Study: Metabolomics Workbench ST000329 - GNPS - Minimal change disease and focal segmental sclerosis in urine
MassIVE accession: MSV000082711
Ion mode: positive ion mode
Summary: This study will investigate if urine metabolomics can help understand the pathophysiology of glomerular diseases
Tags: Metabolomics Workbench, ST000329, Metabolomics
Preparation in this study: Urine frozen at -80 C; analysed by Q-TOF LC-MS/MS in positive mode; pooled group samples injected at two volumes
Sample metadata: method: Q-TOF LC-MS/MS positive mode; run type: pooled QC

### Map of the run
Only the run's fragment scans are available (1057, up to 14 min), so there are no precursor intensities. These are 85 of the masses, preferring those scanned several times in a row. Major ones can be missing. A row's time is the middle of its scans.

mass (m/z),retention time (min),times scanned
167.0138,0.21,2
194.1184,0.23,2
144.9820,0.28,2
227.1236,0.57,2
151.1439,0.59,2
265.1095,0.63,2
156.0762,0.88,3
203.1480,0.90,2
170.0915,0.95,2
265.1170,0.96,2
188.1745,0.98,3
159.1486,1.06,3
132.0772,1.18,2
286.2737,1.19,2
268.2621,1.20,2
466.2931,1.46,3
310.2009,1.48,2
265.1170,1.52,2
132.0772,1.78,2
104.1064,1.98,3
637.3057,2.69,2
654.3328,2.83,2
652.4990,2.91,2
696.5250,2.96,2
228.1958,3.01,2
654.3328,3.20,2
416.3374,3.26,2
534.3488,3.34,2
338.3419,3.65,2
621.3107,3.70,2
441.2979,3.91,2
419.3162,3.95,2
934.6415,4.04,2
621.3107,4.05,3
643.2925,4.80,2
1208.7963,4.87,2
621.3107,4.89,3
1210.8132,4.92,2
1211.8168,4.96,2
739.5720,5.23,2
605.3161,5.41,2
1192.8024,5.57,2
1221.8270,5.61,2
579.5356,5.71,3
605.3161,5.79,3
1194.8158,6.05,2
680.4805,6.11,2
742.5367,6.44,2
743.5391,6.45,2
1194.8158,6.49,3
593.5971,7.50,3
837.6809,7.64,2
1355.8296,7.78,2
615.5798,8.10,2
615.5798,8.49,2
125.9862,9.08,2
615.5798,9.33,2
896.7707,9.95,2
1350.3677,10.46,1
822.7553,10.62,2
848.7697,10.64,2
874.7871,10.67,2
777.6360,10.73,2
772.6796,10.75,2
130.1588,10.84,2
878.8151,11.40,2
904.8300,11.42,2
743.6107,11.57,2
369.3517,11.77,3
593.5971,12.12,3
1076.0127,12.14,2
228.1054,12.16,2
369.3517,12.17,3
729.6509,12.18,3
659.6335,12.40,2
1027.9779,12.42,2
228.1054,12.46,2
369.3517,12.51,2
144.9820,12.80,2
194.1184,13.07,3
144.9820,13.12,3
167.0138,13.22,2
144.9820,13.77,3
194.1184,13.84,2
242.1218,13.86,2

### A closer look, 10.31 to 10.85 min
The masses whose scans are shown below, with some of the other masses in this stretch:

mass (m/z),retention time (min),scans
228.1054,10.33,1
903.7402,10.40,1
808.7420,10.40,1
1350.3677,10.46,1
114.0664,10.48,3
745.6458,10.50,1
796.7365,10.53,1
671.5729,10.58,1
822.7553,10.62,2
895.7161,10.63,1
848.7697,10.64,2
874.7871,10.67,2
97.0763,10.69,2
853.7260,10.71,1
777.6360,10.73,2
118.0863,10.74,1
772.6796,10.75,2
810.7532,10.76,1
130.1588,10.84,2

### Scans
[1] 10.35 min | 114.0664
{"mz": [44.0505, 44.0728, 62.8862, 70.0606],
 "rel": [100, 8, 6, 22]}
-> Ion formula C4H8N3O+; adduct and structure open.
Peak assignments: 44.0505 C2H6N+ loss of C2H2N2O

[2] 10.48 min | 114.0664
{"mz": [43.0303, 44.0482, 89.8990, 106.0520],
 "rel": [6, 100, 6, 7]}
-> Tentatively Creatinine, CN1CC(=O)NC1=N (C4H7N3O, [M+H]+).
Ranked candidates for C4H7N3O [M+H]+: 0.60 Creatinine, CN1CC(=O)NC1=N; 0.40 something else
Peak assignments: 44.0482 C2H6N+ loss of C2H2N2O

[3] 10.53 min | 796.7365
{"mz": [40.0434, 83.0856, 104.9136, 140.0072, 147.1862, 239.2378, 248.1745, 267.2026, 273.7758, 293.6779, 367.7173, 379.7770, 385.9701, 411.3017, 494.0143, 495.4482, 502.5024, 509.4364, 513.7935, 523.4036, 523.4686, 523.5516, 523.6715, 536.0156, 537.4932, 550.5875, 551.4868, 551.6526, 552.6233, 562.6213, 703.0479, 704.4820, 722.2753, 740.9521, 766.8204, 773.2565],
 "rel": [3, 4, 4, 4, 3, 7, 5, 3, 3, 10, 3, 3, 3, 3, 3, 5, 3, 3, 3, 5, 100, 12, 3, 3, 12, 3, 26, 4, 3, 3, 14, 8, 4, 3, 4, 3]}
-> Ion formula C49H98NO6+; adduct and structure open.
Peak assignments: 239.2378 C16H31O+; 523.4686 C33H63O4+

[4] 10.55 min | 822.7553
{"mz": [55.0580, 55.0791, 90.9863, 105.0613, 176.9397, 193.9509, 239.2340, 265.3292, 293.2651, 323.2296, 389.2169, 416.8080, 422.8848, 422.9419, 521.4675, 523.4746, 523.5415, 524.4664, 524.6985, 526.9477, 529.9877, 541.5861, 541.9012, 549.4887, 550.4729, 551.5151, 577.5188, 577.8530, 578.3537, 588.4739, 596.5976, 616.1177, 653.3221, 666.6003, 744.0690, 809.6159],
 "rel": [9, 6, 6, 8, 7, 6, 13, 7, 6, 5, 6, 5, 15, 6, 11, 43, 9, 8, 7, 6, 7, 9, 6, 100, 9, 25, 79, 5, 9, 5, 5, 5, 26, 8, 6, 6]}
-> [M+NH4]+ of TG 48:1, C51H96O6 (rule-based lipid annotation).
Peak assignments: 239.2340 C16H31O+; 523.5415 C35H71O2+; 524.4664 C32H62NO4+; 549.4887 C35H65O4+; 577.5188 C37H69O4+; 596.5976 C38H78NO3+; 666.6003 C41H80NO5+ loss of C10H20O

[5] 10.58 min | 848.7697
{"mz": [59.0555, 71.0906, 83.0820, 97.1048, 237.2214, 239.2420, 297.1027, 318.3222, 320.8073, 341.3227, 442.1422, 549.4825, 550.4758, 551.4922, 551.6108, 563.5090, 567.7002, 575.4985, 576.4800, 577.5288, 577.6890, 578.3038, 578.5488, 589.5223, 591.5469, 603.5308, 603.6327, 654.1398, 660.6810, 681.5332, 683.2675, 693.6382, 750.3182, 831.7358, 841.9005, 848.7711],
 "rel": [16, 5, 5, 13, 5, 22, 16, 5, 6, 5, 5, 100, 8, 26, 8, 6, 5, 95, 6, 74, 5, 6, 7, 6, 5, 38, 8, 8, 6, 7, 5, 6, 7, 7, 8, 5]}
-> Ion formula C53H102NO6+; adduct and structure open.
Peak assignments: 237.2214 C16H29O+; 549.4825 C35H65O4+; 551.6108 C38H79O+; 575.4985 C37H67O4+; 578.5488 C37H72NO3+; 603.5308 C39H71O4+; 693.6382 C44H85O5+ loss of C9H17NO; 831.7358 C53H99O6+ loss of NH3; 848.7711 C53H102NO6+ (precursor)

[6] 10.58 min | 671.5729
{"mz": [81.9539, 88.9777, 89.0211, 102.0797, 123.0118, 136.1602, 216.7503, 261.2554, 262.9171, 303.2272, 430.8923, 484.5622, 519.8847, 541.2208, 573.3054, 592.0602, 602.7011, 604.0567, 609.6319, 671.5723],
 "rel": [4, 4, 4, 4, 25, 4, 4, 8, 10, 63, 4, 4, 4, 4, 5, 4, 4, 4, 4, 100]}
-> Likely the lipid CE 18:2 (C45H76O2, [M+Na]+). This ion alone may not settle the call.
Peak assignments: 303.2272 C18H32NaO2+; 671.5723 C45H76NaO2+ (precursor)

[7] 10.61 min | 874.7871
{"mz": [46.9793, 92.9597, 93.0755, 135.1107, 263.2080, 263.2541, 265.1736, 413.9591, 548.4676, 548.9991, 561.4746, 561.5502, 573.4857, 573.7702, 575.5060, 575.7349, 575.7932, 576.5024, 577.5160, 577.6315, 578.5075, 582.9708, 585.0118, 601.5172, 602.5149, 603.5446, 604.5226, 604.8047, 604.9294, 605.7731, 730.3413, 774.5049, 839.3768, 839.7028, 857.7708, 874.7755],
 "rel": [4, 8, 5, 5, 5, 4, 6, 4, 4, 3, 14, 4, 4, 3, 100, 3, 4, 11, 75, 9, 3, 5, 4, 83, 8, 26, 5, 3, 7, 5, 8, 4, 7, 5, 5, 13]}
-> Ion formula C55H104NO6+; adduct and structure open.
Peak assignments: 573.4857 C37H65O4+; 575.5060 C37H67O4+; 577.5160 C37H69O4+; 601.5172 C39H69O4+; 602.5149 C38H68NO4+; 604.5226 C38H70NO4+; 874.7755 C55H104NO6+ (precursor)

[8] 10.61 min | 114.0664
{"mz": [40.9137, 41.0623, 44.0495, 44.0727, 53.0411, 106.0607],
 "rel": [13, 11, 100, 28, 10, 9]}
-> Tentatively Creatinine, CN1CC(=O)NC1=N (C4H7N3O, [M+H]+).
Ranked candidates for C4H7N3O [M+H]+: 0.52 Creatinine, CN1CC(=O)NC1=N; 0.48 something else
Peak assignments: 44.0495 C2H6N+ loss of C2H2N2O

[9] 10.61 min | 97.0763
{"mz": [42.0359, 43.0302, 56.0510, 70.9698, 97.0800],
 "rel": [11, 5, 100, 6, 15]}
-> Ion formula probably C5H9N2+. A better scan would help confirm this. Much of the strong signal is not assigned to this ion.

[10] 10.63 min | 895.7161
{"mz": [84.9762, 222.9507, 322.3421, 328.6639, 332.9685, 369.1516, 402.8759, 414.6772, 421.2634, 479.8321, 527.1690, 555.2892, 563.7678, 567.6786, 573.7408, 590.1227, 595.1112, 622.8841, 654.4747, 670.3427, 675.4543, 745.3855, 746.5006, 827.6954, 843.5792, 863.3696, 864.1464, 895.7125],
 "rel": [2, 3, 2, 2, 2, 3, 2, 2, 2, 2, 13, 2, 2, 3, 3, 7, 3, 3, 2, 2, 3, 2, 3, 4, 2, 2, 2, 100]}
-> Ion formula C55H100KO6+; adduct and structure open. This ion alone may not settle the call.

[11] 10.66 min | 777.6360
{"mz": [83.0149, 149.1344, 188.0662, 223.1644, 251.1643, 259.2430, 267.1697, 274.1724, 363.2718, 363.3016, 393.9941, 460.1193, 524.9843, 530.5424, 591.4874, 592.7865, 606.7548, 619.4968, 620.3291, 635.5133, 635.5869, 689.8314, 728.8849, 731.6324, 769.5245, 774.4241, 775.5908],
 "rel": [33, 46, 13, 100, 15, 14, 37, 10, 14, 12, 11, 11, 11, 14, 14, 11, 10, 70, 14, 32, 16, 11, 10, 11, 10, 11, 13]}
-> Ion formula probably C49H86NaO5+. This ion alone may not settle the call. Much of the strong signal is not assigned to this ion.

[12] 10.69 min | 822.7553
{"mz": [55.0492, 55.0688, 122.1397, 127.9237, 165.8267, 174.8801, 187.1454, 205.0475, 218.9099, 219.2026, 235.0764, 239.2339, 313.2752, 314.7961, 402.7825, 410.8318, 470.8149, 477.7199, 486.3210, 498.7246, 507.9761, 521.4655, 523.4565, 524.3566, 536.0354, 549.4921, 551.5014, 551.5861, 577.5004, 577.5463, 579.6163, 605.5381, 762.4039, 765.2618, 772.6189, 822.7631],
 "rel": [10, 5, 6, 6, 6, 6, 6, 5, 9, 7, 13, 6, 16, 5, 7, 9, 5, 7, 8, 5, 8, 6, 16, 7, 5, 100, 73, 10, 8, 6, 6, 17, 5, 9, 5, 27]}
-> Ion formula C51H100NO6+; adduct and structure open.

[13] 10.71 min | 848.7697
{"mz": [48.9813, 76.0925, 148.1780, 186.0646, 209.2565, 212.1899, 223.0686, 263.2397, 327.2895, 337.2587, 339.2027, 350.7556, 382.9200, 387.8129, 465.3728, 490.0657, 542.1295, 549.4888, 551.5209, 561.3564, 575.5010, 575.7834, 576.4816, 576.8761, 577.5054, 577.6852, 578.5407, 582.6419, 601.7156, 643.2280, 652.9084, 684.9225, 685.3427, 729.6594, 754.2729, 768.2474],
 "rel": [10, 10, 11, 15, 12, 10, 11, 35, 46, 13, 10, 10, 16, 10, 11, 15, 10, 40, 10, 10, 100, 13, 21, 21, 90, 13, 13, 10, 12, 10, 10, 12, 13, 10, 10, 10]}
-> Ion formula C53H102NO6+; adduct and structure open. Class: Glycerolipids.
Peak assignments: 327.2895 C20H39O3+; 337.2587 C17H37O6+; 465.3728 C32H49O2+; 549.4888 C35H65O4+; 575.5010 C37H67O4+

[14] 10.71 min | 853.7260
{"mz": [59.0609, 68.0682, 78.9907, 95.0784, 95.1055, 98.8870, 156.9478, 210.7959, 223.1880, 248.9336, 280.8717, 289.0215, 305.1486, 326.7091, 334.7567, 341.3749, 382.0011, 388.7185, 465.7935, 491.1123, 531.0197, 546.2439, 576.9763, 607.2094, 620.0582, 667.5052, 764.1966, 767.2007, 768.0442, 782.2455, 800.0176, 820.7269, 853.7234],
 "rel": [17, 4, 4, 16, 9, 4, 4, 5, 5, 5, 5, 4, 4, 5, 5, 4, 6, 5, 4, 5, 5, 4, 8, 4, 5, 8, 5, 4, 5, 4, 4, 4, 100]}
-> Ion formula C53H98NaO6+; adduct and structure open. This ion alone may not settle the call.

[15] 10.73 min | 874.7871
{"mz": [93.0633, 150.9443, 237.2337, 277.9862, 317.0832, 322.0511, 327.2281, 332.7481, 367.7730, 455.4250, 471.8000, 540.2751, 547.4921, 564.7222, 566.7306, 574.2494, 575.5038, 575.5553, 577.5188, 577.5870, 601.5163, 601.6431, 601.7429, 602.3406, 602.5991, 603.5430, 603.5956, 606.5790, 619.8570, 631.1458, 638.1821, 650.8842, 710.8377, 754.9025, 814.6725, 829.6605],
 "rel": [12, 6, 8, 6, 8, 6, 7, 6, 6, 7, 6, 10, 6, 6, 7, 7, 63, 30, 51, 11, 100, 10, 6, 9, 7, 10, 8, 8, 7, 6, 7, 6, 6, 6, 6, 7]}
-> [M+NH4]+ of TG 52:3, C55H100O6 (rule-based lipid annotation). Sum composition; the individual chains are not resolved.
Peak assignments: 327.2281 C22H31O2+; 455.4250 C32H55O+; 547.4921 C32H67O6+; 575.5038 C37H67O4+; 577.5188 C37H69O4+; 577.5870 C39H77O2+; 601.5163 C39H69O4+; 606.5790 C39H76NO3+

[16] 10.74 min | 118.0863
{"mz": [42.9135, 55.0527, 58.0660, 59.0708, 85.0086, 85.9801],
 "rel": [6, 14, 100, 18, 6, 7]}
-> Ion formula C5H12NO2+; adduct and structure open.
Peak assignments: 55.0527 C4H7+ loss of CH5NO2; 58.0660 C3H8N+ loss of C2H4O2

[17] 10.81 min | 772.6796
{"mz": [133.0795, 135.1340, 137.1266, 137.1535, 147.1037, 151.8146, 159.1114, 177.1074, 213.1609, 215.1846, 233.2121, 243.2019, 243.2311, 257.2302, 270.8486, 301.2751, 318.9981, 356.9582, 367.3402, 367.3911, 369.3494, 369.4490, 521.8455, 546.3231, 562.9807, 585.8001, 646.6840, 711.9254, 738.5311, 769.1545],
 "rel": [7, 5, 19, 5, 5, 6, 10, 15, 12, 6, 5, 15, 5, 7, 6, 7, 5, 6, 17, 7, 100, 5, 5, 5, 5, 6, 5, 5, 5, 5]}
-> Ion formula probably C49H90NO5+.
Peak assignments: 243.2311 C15H31O2+; 367.3911 C25H51O+; 369.3494 C27H45+

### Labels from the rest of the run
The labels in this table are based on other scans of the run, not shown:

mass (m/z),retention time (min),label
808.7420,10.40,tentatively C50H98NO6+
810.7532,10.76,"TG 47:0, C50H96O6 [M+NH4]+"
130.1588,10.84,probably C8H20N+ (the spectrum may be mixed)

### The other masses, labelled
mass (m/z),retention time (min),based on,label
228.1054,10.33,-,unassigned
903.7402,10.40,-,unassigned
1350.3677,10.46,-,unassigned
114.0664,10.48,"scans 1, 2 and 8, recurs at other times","tentatively Creatinine, C4H7N3O [M+H]+ (perhaps background, or a peak's tail)"
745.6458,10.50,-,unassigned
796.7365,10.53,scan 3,C49H98NO6+
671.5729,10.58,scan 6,"likely CE 18:2, C45H76O2 [M+Na]+"
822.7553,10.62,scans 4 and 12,"TG 48:1, C51H96O6 [M+NH4]+"
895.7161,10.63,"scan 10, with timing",probably [M+K]+ of the molecule that gives 874.7871 (TG 52:3)
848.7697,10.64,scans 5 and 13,C53H102NO6+
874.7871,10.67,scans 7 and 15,"TG 52:3, C55H100O6 [M+NH4]+"
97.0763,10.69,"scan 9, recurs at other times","tentatively C5H9N2+ (the spectrum may be mixed) (perhaps background, or a peak's tail)"
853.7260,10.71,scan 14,probably C53H98NaO6+
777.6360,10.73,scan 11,tentatively C49H86NaO5+ (the spectrum may be mixed)
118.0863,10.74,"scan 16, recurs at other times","C5H12NO2+ (perhaps background, or a peak's tail)"
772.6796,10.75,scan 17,tentatively C49H90NO5+

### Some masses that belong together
- At 10.67 min, 2 masses probably come from one molecule, TG 52:3 (C55H100O6): 874.7871 [M+NH4]+ and 895.7161 [M+K]+.